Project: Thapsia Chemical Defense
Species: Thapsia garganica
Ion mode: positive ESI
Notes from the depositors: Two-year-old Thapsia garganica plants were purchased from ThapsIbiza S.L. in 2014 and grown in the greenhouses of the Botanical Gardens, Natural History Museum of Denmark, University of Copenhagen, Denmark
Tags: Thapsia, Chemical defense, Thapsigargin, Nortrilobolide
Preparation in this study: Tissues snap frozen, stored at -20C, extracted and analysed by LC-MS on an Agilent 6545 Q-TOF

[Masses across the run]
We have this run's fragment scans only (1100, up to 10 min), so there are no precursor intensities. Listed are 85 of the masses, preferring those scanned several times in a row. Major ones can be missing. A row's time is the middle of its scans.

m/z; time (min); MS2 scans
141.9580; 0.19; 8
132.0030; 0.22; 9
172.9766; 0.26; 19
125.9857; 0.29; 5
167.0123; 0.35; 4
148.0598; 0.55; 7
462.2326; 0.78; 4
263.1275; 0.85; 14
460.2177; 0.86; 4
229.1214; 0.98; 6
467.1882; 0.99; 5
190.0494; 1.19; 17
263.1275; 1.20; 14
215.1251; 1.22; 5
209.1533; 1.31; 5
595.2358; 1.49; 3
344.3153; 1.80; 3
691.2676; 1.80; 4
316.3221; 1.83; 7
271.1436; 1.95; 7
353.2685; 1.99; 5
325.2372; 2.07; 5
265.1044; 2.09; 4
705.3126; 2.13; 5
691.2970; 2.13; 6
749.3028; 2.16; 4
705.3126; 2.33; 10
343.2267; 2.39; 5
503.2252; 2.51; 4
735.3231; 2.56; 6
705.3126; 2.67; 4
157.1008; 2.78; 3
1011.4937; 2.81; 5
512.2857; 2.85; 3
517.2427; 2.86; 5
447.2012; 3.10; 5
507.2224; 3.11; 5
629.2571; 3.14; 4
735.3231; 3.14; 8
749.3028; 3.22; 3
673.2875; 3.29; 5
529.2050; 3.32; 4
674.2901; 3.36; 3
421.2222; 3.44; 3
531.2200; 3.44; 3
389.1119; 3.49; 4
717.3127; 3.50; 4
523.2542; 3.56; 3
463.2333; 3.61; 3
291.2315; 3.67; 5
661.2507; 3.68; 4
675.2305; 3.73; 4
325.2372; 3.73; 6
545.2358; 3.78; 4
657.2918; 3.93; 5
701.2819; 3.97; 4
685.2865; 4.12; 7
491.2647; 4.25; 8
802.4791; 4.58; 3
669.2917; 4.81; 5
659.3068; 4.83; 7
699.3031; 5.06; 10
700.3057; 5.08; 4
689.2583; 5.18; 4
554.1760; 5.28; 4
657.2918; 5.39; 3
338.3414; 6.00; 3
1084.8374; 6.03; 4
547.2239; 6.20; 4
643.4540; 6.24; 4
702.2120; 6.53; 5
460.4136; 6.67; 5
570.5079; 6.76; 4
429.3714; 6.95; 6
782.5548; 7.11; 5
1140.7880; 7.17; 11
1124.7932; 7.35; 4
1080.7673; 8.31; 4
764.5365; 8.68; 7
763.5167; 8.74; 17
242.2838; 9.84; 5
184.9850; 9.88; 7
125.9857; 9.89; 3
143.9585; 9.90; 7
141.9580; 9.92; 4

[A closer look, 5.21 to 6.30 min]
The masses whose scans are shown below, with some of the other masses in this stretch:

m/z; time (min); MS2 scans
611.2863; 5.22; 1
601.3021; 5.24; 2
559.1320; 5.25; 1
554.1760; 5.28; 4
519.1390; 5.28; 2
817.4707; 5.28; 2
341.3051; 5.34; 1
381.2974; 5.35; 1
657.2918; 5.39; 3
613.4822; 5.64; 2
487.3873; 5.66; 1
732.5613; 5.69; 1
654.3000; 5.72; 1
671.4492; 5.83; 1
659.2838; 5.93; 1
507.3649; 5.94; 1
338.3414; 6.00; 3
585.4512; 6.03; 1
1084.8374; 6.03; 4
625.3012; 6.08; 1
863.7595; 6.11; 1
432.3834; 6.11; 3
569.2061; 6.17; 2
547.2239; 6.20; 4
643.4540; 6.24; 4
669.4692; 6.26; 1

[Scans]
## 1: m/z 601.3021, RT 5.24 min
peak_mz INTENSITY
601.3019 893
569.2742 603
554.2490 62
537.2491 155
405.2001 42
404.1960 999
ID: Ion formula probably C31H46NaO10+. A better scan would help confirm this.
Fragment ions: 601.3019 C31H46NaO10+ precursor | 569.2742 C30H42NaO9+ (loss of CH4O)

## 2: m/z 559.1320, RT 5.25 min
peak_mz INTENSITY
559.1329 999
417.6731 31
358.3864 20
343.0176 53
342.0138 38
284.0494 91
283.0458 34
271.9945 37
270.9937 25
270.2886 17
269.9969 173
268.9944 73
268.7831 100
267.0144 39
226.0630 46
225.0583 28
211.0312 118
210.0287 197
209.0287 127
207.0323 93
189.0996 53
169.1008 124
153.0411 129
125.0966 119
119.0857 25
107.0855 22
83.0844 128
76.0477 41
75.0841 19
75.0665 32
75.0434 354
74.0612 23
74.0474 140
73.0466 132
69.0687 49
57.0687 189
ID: By mass alone: 169.1008 C13H13+, 125.0966 C8H13O+, 119.0857 C9H11+, 107.0855 C8H11+, 83.0844 C6H11+, 75.0434 C3H7O2+, 69.0687 C5H9+, 57.0687 C4H9+. No formula scored well. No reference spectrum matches.

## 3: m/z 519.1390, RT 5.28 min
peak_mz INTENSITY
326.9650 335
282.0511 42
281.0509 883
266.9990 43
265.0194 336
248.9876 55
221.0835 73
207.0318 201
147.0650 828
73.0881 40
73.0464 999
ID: Likely siloxane background ion.

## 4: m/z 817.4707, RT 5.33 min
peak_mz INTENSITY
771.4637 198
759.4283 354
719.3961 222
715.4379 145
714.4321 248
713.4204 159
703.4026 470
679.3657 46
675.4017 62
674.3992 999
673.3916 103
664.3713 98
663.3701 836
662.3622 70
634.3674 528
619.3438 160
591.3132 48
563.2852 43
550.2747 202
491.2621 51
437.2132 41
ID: Ion formula probably C43H70NaO13+. A better scan would help confirm this.
Fragment ions: 771.4637 C42H68NaO11+ (loss of CH2O2)

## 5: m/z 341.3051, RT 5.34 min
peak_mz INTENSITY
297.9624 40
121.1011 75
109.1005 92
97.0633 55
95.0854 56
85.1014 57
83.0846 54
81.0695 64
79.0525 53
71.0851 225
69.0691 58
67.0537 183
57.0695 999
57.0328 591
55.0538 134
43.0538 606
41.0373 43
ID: Likely formula C21H40O3 ([M+H]+, ion C21H41O3+).
Possible structures for C21H40O3 [M+H]+ (probability): 0.33 Glycidyl stearate, CCCCCCCCCCCCCCCCCC(=O)OCC1CO1 | 0.04 oxiran-2-ylmethyl 16-methylheptadecanoate, CC(C)CCCCCCCCCCCCCCC(=O)OCC1CO1 | 0.04 oxiran-2-ylmethyl 2-octyldecanoate, CCCCCCCCC(CCCCCCCC)C(=O)OCC1CO1 | 0.59 other
Fragment ions: 121.1011 C9H13+ | 109.1005 C8H13+ | 97.0633 C6H9O+ | 95.0854 C7H11+ | 85.1014 C6H13+ | 83.0846 C6H11+ | 81.0695 C6H9+ | 71.0851 C5H11+ | 69.0691 C5H9+ | 67.0537 C5H7+ | 57.0695 C4H9+ | 57.0328 C3H5O+ | 55.0538 C4H7+ | 43.0538 C3H7+ | 41.0373 C3H5+

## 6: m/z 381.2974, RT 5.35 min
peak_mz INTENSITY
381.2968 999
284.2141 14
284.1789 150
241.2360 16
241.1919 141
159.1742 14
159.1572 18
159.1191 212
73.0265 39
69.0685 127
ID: Composition C21H42NaO4+; not identified further. This ion alone may not settle the call.

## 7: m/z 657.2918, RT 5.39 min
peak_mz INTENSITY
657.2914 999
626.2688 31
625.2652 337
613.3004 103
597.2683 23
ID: Ion formula probably C36H41N4O8+. A better scan would help confirm this.
Fragment ions: 657.2914 C36H41N4O8+ precursor | 625.2652 C35H37N4O7+ (loss of CH4O) | 613.3004 C35H41N4O6+ (loss of CO2) | 597.2683 C34H37N4O6+ (loss of C2H4O2)

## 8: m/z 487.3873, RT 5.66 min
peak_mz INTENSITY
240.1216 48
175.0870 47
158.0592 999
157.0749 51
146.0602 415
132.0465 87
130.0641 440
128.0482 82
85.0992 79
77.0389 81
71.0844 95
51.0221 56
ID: Likely formula C30H50N2O3 ([M+H]+, ion C30H51N2O3+). A better scan would help confirm this.
Possible structures for C30H50N2O3 [M+H]+ (probability): 0.12 CCCCCCCCCCCCCCCCCCCC(=O)NCCC1(O)C(=O)Nc2ccccc21 (in silico) | 0.88 other
Fragment ions: 175.0870 C10H11N2O+ | 158.0592 C10H8NO+ | 157.0749 C10H9N2+ | 146.0602 C9H8NO+ | 130.0641 C9H8N+ | 128.0482 C9H6N+ | 77.0389 C6H5+ | 71.0844 C5H11+ | 51.0221 C4H3+

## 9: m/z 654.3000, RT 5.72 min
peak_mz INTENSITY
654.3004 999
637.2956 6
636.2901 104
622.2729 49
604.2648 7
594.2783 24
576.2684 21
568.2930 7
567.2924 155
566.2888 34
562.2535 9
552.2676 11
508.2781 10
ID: Neutral losses: H2O to 636.2901, CH4O to 622.2729, C2H4O2 to 594.2783. Ranked ion formulas (unconfirmed): C34H44N3O10+ 0.15. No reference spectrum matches.

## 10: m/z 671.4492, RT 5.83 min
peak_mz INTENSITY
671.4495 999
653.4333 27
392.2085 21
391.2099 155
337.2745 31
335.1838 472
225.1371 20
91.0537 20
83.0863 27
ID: Ion formula probably C38H64NaO8+.
Fragment ions: 671.4495 C38H64NaO8+ precursor | 653.4333 C38H62NaO7+ (loss of H2O) | 337.2745 C21H37O3+ | 91.0537 C7H7+ | 83.0863 C6H11+

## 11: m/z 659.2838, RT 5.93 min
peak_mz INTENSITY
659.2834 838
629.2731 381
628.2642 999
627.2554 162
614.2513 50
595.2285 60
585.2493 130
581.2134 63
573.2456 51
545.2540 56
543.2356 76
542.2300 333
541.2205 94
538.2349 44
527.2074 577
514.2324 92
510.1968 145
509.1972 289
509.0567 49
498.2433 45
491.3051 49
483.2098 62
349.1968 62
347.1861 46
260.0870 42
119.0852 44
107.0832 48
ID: Ion formula probably C37H40N4NaO6+. Likely class: Tetrapyrroles and derivatives.
Possible structures for C37H40N4O6 [M+Na]+ (probability): 0.19 C=CC1=C(C)C2=CC3=NC(=C(CC(=O)OC)C4=NC(=CC5=NC(=CC1=N2)C(C)=C5CC)C(C)=C4C(=O)OC)C(CCC(=O)OC)C3C | 0.19 C=Cc1c2[nH]c(c1C)C=C1NC(=C3c4[nH]c(c(C)c4C(=O)C3C(=O)OC)C=c3[nH]c(c(C=O)c3CC)=C2)C(CCC(=O)OCC)C1C | 0.62 other
Fragment ions: 659.2834 C37H40N4NaO6+ precursor | 629.2731 C36H38N4NaO5+ (loss of CH2O) | 628.2642 C36H37N4NaO5+• | 627.2554 C36H36N4NaO5+ (loss of CH4O) | 510.1968 C28H29N3NaO5+ | 498.2433 C35H32NO2+ | 119.0852 C9H11+

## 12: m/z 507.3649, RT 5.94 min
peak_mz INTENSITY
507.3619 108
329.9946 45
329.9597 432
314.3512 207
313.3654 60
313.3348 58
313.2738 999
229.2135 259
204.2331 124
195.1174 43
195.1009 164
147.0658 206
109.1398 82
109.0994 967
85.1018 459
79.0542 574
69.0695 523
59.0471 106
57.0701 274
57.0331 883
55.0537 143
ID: Ion formula probably C28H52NaO6+.
Fragment ions: 507.3619 C28H52NaO6+ precursor | 313.2738 C19H37O3+ | 195.1174 C15H15+ | 195.1009 C11H15O3+ | 147.0658 C6H11O4+ | 85.1018 C6H13+ | 79.0542 C6H7+ | 69.0695 C5H9+ | 57.0701 C4H9+ | 57.0331 C3H5O+ | 55.0537 C4H7+

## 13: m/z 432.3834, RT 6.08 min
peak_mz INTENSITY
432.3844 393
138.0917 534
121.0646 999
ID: C28H49NO2, [M+H]+, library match (level 2). SMILES CCCCCCCCCCCCCCCCCCCC(=O)NCCc1ccc(O)cc1 The spectrum does not place double bonds or branches. Belongs to Benzenoids > Phenols.
Fragment ions: 432.3844 C28H50NO2+ precursor | 138.0917 C8H12NO+ | 121.0646 C8H9O+

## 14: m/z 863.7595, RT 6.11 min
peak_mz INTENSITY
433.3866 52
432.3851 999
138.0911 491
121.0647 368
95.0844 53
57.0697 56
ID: Appears at about the same time as scan 13, and together they fit one molecule, C28H49NO2, as [M+H]+ there and [2M+H]+ here. From this scan alone: Tentatively N-[2-(4-hydroxyphenyl)ethyl]icosanamide, CCCCCCCCCCCCCCCCCCCC(=O)NCCc1ccc(O)cc1 or a related isomer (C28H49NO2, [2M+H]+). This ion alone may not settle the call.
Fragment ions: 432.3851 C28H50NO2+ | 138.0911 C8H12NO+ | 121.0647 C8H9O+ | 95.0844 C7H11+ | 57.0697 C4H9+

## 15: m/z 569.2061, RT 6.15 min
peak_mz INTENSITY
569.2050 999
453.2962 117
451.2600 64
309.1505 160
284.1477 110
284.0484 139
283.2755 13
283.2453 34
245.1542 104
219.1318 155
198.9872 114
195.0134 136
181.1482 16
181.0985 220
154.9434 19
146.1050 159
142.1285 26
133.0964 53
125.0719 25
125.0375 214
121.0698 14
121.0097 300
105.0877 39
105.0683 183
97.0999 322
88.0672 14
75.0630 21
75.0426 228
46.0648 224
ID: Tentatively CCC(=O)c1ccc(Cl)cc1-c1cc(=O)n(C(CCOC(C)(C)C)C(=O)Nc2ccc(C(=O)O)cc2)cc1OC (C30H33ClN2O7, [M+H]+). A better scan would help confirm this.
Possible structures for C30H33ClN2O7 [M+H]+ (probability): 0.64 CCC(=O)c1ccc(Cl)cc1-c1cc(=O)n(C(CCOC(C)(C)C)C(=O)Nc2ccc(C(=O)O)cc2)cc1OC | 0.36 other
Fragment ions: 569.2050 C30H34ClN2O7+ precursor | 284.1477 C14H22NO5+ | 245.1542 C16H21O2+ | 219.1318 C9H19N2O4+ | 181.0985 C8H18ClO2+ | 133.0964 C5H13N2O2+ | 97.0999 C7H13+ | 46.0648 C2H8N+

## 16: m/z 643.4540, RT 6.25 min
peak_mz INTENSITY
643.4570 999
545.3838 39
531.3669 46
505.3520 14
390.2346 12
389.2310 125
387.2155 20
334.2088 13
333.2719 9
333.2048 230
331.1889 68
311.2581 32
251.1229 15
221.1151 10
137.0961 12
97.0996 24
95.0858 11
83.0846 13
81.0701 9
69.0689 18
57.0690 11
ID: By mass alone: 83.0846 C6H11+, 69.0689 C5H9+. No formula scored well. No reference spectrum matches.

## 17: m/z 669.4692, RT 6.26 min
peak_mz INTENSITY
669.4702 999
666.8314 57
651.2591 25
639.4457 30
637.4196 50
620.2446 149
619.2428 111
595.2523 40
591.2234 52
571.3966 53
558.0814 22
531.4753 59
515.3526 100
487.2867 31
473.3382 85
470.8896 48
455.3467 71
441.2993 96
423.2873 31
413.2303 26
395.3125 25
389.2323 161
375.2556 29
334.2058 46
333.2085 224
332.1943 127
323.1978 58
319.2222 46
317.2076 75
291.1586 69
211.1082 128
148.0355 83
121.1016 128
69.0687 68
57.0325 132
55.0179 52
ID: By mass alone: 121.1016 C9H13+, 69.0687 C5H9+, 57.0325 C3H5O+, 55.0179 C3H3O+. No formula scored well. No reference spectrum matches.

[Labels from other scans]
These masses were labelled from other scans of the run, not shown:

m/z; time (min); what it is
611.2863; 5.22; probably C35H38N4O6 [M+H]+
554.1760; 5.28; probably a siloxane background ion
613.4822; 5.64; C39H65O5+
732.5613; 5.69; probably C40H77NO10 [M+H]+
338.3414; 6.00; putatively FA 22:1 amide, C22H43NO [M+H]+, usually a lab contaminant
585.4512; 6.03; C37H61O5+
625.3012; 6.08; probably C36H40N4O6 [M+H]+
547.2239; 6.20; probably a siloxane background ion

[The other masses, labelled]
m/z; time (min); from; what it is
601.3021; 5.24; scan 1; tentatively C31H46NaO10+
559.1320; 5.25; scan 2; unknown
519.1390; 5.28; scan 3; probably a siloxane background ion
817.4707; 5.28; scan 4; tentatively C43H70NaO13+
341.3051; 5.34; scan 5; probably C21H40O3 [M+H]+
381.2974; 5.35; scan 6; probably C21H42NaO4+
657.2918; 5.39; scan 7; tentatively C36H41N4O8+
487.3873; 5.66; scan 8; probably C30H50N2O3 [M+H]+
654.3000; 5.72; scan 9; unknown
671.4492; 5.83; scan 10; tentatively C38H64NaO8+
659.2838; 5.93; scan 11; tentatively C37H40N4NaO6+
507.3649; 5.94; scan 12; tentatively C28H52NaO6+
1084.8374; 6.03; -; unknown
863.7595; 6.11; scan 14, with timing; tentatively N-[2-(4-hydroxyphenyl)ethyl]icosanamide or an isomer, C28H49NO2 [2M+H]+, though it may just be [2M+H]+ of the molecule that gives 432.3834 (putatively CCCCCCCCCCCCCCCCCCCC(=O)NCCc1ccc(O)cc1 or an isomer)
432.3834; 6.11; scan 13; putatively CCCCCCCCCCCCCCCCCCCC(=O)NCCc1ccc(O)cc1 or an isomer, C28H49NO2 [M+H]+
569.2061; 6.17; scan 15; tentatively CCC(=O)c1ccc(Cl)cc1-c1cc(=O)n(C(CCOC(C)(C)C)C(=O)Nc2ccc(C(=O)O)cc2)cc1OC, C30H33ClN2O7 [M+H]+
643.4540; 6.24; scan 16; unknown
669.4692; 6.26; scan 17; unknown